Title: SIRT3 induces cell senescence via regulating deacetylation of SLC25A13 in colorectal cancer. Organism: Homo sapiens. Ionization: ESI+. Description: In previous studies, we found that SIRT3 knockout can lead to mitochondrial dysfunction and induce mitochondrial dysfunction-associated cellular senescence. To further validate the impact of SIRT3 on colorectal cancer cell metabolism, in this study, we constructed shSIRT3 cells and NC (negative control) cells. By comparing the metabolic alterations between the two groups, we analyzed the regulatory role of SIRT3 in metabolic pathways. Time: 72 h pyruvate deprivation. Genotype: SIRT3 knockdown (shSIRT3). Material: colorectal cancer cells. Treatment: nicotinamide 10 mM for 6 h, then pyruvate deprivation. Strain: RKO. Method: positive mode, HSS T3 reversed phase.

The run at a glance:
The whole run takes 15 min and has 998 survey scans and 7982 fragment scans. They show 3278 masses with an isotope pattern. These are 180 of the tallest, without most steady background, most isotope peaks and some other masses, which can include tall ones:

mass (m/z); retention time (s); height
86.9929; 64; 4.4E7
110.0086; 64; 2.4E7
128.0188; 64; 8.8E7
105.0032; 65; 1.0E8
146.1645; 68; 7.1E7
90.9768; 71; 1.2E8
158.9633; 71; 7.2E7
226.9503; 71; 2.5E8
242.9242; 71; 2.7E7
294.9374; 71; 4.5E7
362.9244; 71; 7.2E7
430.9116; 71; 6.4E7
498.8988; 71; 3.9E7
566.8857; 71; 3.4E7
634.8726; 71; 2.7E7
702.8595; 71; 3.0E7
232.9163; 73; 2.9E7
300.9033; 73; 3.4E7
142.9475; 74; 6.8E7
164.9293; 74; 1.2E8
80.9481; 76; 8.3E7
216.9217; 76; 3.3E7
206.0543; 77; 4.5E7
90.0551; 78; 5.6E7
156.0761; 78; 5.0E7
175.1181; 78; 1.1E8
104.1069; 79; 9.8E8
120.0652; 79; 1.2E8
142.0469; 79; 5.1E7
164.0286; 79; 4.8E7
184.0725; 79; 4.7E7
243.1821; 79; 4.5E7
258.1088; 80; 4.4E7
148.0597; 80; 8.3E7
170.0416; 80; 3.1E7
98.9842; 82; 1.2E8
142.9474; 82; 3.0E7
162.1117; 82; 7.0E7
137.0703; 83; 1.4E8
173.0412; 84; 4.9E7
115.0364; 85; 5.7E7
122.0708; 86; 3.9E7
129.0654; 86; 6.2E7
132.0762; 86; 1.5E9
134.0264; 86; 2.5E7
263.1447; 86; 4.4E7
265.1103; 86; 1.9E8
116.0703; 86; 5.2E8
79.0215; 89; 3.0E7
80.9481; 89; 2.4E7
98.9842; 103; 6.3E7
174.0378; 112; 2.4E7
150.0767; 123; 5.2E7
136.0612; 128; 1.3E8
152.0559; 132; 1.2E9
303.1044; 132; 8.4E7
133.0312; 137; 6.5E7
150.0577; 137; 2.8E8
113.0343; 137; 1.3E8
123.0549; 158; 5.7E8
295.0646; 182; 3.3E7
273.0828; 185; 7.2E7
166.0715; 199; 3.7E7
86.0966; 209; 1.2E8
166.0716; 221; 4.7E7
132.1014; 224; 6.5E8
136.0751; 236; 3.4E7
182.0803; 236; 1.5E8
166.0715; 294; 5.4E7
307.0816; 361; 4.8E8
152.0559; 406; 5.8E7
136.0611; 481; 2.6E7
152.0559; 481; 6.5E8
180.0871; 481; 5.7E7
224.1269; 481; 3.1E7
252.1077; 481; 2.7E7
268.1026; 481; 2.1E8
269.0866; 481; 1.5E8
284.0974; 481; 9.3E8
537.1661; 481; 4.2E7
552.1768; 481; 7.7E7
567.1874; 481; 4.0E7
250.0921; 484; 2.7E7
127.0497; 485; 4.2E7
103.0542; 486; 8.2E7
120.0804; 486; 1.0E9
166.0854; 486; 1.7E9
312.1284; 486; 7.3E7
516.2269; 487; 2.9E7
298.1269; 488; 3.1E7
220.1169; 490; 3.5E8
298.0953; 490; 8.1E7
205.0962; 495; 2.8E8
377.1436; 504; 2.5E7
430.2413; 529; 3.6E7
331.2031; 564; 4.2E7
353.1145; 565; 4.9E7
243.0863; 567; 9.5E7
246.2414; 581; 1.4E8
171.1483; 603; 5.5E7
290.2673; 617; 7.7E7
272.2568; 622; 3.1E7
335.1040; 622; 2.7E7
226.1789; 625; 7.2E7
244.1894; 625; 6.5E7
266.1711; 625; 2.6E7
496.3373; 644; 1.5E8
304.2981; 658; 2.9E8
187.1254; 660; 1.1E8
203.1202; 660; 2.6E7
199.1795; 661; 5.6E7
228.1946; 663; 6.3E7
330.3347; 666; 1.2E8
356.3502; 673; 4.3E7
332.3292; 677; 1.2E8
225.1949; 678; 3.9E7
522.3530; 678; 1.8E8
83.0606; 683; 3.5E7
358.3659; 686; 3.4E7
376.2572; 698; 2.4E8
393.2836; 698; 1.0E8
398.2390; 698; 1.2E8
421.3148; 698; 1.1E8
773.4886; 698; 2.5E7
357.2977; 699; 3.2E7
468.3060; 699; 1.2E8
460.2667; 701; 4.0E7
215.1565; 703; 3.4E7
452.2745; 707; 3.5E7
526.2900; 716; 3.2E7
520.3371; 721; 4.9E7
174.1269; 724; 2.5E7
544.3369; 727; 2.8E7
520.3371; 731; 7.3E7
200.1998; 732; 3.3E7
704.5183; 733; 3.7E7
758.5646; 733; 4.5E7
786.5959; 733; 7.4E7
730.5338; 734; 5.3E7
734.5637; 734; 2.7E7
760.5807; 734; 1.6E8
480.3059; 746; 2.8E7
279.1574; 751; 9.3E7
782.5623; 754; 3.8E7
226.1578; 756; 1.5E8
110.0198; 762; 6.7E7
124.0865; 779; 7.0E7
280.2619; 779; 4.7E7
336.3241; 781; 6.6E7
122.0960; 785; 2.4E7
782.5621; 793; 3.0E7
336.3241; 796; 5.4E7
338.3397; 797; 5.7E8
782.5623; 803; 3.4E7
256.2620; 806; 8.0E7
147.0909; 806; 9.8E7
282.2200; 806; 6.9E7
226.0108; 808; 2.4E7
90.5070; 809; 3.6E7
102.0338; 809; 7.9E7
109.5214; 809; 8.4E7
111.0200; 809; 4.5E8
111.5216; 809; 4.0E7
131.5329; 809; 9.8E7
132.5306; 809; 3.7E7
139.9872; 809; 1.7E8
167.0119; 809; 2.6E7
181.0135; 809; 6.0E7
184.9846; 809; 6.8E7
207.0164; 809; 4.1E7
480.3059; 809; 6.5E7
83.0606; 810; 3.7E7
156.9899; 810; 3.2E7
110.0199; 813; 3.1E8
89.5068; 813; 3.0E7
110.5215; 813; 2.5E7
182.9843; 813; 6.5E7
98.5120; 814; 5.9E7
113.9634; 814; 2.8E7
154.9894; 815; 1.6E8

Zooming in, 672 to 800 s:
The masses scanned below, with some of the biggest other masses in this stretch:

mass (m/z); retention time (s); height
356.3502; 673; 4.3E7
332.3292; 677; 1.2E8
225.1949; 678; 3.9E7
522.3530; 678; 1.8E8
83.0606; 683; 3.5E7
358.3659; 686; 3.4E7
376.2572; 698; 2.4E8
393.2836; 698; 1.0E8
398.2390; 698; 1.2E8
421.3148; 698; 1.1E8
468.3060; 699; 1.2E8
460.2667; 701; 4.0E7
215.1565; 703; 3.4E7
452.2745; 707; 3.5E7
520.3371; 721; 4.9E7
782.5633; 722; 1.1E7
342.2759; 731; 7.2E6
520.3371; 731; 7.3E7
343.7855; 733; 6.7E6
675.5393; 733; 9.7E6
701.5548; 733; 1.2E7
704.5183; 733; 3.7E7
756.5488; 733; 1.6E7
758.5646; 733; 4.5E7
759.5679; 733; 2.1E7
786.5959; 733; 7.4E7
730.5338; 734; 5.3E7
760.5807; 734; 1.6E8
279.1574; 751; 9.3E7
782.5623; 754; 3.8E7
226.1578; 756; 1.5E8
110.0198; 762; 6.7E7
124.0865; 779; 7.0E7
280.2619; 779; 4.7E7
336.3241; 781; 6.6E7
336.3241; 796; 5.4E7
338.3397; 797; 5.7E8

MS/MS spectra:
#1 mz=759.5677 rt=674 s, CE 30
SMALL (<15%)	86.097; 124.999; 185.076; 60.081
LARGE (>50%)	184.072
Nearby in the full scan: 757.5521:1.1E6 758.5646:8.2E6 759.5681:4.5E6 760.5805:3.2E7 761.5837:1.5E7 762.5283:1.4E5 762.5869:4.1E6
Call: A weak lead: PC 34:2, C42H80NO8P, [M+H]+. The selected precursor is its M+1 isotope peak. Estimated probability 0.50.

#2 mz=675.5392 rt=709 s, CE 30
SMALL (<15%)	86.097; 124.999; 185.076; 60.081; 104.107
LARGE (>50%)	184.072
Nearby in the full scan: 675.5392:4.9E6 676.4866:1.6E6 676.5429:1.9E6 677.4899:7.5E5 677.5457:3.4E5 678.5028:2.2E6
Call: Lipid: SM 32:1;O2 (C37H75N2O6P, [M+H]+). Only the total of carbons and double bonds is known.
Annotated peaks: 86.097 C5H12N+; 184.072 C5H15NO4P+

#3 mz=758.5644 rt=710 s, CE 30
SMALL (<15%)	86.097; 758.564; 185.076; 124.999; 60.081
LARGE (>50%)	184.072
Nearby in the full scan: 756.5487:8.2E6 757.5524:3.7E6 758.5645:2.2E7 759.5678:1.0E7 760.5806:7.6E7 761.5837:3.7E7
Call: Level 3: PC 34:2 | C42H80NO8P | [M+H]+.
Annotated peaks: 86.097 C5H12N+; 184.072 C5H15NO4P+; 758.564 precursor

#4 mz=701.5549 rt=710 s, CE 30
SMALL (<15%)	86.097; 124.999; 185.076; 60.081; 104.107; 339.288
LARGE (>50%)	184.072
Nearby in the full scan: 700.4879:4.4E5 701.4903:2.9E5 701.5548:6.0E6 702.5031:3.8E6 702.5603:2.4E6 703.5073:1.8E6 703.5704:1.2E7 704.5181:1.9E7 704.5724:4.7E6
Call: Lipid: SM 34:2;O2 (C39H77N2O6P, [M+H]+).
Annotated peaks: 86.097 C5H12N+; 184.072 C5H15NO4P+

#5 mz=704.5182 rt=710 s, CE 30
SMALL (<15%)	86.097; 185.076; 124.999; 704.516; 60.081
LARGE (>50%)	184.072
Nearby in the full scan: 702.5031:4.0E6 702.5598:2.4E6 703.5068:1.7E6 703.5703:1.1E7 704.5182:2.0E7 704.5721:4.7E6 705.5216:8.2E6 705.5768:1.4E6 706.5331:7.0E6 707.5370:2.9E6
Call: [M+H]+ of PC 30:1, C38H74NO8P (rule-based lipid annotation). Sum composition; the individual chains are not resolved.
Annotated peaks: 86.097 C5H12N+; 184.072 C5H15NO4P+; 704.516 precursor

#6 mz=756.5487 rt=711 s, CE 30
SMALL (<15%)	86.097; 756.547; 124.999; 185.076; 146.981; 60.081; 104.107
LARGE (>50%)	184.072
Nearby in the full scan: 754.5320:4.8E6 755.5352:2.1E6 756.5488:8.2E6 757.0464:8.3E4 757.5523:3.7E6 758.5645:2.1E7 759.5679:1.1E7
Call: C42H79NO8P+; most likely C42H78NO8P as [M+H]+. No structure assigned. Estimated probability 0.98. Likely class: Glycerophospholipids.
Annotated peaks: 86.097 C5H12N+; 184.072 C5H15NO4P+; 756.547 precursor

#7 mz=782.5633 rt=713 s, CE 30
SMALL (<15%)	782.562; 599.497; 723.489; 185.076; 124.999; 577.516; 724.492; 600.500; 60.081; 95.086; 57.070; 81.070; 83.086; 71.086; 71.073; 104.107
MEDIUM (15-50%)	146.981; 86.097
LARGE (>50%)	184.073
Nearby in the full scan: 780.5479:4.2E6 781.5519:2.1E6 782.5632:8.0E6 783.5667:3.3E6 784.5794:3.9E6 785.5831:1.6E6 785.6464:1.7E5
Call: Composition C42H82NNaO8P+; not identified further. Estimated probability 0.95. Likely class: Glycerophospholipids.
Annotated peaks: 86.097 C5H12N+; 146.981 C2H5NaO4P+; 782.562 precursor

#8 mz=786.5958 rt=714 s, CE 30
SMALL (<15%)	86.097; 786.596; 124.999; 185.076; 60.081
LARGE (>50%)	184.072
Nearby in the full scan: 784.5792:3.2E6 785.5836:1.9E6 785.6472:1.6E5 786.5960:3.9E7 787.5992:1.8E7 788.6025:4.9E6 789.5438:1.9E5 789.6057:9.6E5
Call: phosphatidylcholine; PC 36:2; C44H84NO8P; [M+H]+. Only the total of carbons and double bonds is known.
Annotated peaks: 86.097 C5H12N+; 184.072 C5H15NO4P+; 786.596 precursor

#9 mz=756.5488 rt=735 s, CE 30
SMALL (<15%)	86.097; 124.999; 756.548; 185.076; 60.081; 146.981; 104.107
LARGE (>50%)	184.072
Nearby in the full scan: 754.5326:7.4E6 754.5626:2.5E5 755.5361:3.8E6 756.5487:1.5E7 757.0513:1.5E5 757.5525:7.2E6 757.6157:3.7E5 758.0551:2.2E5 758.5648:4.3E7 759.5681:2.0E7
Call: Level 3: PC 34:3 | C42H78NO8P | [M+H]+. Sum composition; the individual chains are not resolved.
Annotated peaks: 86.097 C5H12N+; 124.999 C2H6O4P+; 184.072 C5H15NO4P+; 756.548 precursor

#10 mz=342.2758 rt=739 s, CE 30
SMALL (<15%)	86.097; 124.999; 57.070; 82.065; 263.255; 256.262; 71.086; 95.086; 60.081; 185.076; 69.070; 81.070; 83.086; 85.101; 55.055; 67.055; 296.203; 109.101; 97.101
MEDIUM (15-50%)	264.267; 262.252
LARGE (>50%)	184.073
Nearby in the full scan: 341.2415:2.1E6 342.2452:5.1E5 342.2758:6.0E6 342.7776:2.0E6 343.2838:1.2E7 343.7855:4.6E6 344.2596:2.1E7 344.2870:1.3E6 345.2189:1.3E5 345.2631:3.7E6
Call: Likely multiply charged ion. This ion alone may not settle the call. Estimated probability 0.90.

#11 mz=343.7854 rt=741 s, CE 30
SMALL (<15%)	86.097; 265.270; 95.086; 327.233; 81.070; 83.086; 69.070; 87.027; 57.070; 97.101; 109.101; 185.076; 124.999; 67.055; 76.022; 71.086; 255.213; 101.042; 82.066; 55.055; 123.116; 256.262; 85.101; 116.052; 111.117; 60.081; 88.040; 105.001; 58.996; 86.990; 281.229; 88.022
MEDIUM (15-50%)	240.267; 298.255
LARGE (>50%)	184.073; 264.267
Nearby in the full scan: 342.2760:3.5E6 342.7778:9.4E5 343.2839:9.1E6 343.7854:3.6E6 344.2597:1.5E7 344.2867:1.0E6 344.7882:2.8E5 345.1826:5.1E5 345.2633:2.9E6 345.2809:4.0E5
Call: Small ions: 109.101 C8H13+, 97.101 C7H13+, 95.086 C7H11+, 86.097 C5H12N+, 83.086 C6H11+, 81.070 C6H9+, 71.086 C5H11+, 69.070 C5H9+, 67.055 C5H7+. The spectrum may be mixed.

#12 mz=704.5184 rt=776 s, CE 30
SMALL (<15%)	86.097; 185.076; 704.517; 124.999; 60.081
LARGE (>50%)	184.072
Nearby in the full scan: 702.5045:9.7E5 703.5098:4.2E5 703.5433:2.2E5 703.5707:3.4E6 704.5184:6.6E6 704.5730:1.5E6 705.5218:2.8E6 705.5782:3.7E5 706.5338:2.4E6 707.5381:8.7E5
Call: Level 3: PC 30:1 | C38H74NO8P | [M+H]+. Sum composition; the individual chains are not resolved.
Annotated peaks: 86.097 C5H12N+; 184.072 C5H15NO4P+; 704.517 precursor

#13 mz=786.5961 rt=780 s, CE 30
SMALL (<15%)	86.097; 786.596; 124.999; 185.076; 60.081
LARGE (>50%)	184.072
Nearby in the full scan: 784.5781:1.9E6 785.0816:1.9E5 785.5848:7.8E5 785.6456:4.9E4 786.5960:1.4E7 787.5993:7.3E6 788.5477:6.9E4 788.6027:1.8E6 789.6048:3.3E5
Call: Level 3: PC 36:2 | C44H84NO8P | [M+H]+. Sum composition; the individual chains are not resolved.
Annotated peaks: 86.097 C5H12N+; 184.072 C5H15NO4P+; 786.596 precursor

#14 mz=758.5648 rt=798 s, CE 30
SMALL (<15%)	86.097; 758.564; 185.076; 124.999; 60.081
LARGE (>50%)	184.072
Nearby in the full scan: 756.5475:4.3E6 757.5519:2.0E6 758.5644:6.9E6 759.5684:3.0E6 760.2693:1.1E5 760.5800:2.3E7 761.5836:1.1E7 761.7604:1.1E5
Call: Lipid: PC 34:2 (C42H80NO8P, [M+H]+). Only the total of carbons and double bonds is known.
Annotated peaks: 86.097 C5H12N+; 184.072 C5H15NO4P+; 758.564 precursor

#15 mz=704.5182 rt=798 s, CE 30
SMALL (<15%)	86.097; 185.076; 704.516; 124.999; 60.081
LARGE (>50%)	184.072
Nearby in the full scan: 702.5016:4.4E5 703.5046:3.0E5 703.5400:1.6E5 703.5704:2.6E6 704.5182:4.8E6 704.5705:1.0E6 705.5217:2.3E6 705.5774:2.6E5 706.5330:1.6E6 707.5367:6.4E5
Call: Level 3: PC 30:1 | C38H74NO8P | [M+H]+.
Annotated peaks: 86.097 C5H12N+; 184.072 C5H15NO4P+; 704.516 precursor

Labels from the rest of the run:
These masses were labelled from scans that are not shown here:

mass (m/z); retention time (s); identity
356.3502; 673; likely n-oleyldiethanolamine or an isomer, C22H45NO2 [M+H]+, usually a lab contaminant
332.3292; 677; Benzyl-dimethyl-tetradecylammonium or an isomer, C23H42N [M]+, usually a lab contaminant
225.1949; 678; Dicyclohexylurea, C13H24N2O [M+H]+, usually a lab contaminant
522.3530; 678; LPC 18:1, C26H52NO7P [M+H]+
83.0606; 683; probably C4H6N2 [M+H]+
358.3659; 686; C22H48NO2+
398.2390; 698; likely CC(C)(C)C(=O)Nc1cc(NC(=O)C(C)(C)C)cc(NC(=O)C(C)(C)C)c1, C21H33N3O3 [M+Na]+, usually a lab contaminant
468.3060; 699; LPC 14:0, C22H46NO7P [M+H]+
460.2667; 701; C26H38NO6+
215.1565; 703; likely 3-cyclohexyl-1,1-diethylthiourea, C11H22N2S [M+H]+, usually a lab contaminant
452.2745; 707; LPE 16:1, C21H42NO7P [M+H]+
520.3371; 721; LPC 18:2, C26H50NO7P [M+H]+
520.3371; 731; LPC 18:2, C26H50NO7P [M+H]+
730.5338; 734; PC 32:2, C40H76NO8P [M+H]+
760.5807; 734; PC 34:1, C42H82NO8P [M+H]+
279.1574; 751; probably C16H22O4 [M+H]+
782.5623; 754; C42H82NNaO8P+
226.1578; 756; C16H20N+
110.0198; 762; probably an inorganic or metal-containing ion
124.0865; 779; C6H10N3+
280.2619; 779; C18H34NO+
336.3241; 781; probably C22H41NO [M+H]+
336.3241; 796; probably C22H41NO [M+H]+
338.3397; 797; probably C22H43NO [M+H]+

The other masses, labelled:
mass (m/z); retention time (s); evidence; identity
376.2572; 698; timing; probably [M+H]+ of the molecule that gives 398.2390 (C21H33N3O3), usually a lab contaminant
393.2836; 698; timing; probably [M+NH4]+ of the molecule that gives 398.2390 (C21H33N3O3), usually a lab contaminant
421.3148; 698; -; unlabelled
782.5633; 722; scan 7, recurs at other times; C42H82NNaO8P+ (perhaps background, or a peak's tail)
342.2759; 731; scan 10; probably a multiply charged ion
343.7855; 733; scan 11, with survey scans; probably an isotope peak of 343.2839
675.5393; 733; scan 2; SM 32:1;O2, C37H75N2O6P [M+H]+
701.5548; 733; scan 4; SM 34:2;O2, C39H77N2O6P [M+H]+
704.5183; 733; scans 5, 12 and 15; PC 30:1, C38H74NO8P [M+H]+
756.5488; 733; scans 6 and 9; PC 34:3, C42H78NO8P [M+H]+
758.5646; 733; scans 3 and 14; PC 34:2, C42H80NO8P [M+H]+
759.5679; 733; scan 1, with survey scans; probably an isotope peak of 758.5646
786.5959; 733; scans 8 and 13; PC 36:2, C44H84NO8P [M+H]+

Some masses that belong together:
- At 698 s, 3 masses probably come from one molecule, likely CC(C)(C)C(=O)Nc1cc(NC(=O)C(C)(C)C)cc(NC(=O)C(C)(C)C)c1 (C21H33N3O3), usually a lab contaminant: 398.2390 [M+Na]+, 376.2572 [M+H]+ and 393.2836 [M+NH4]+.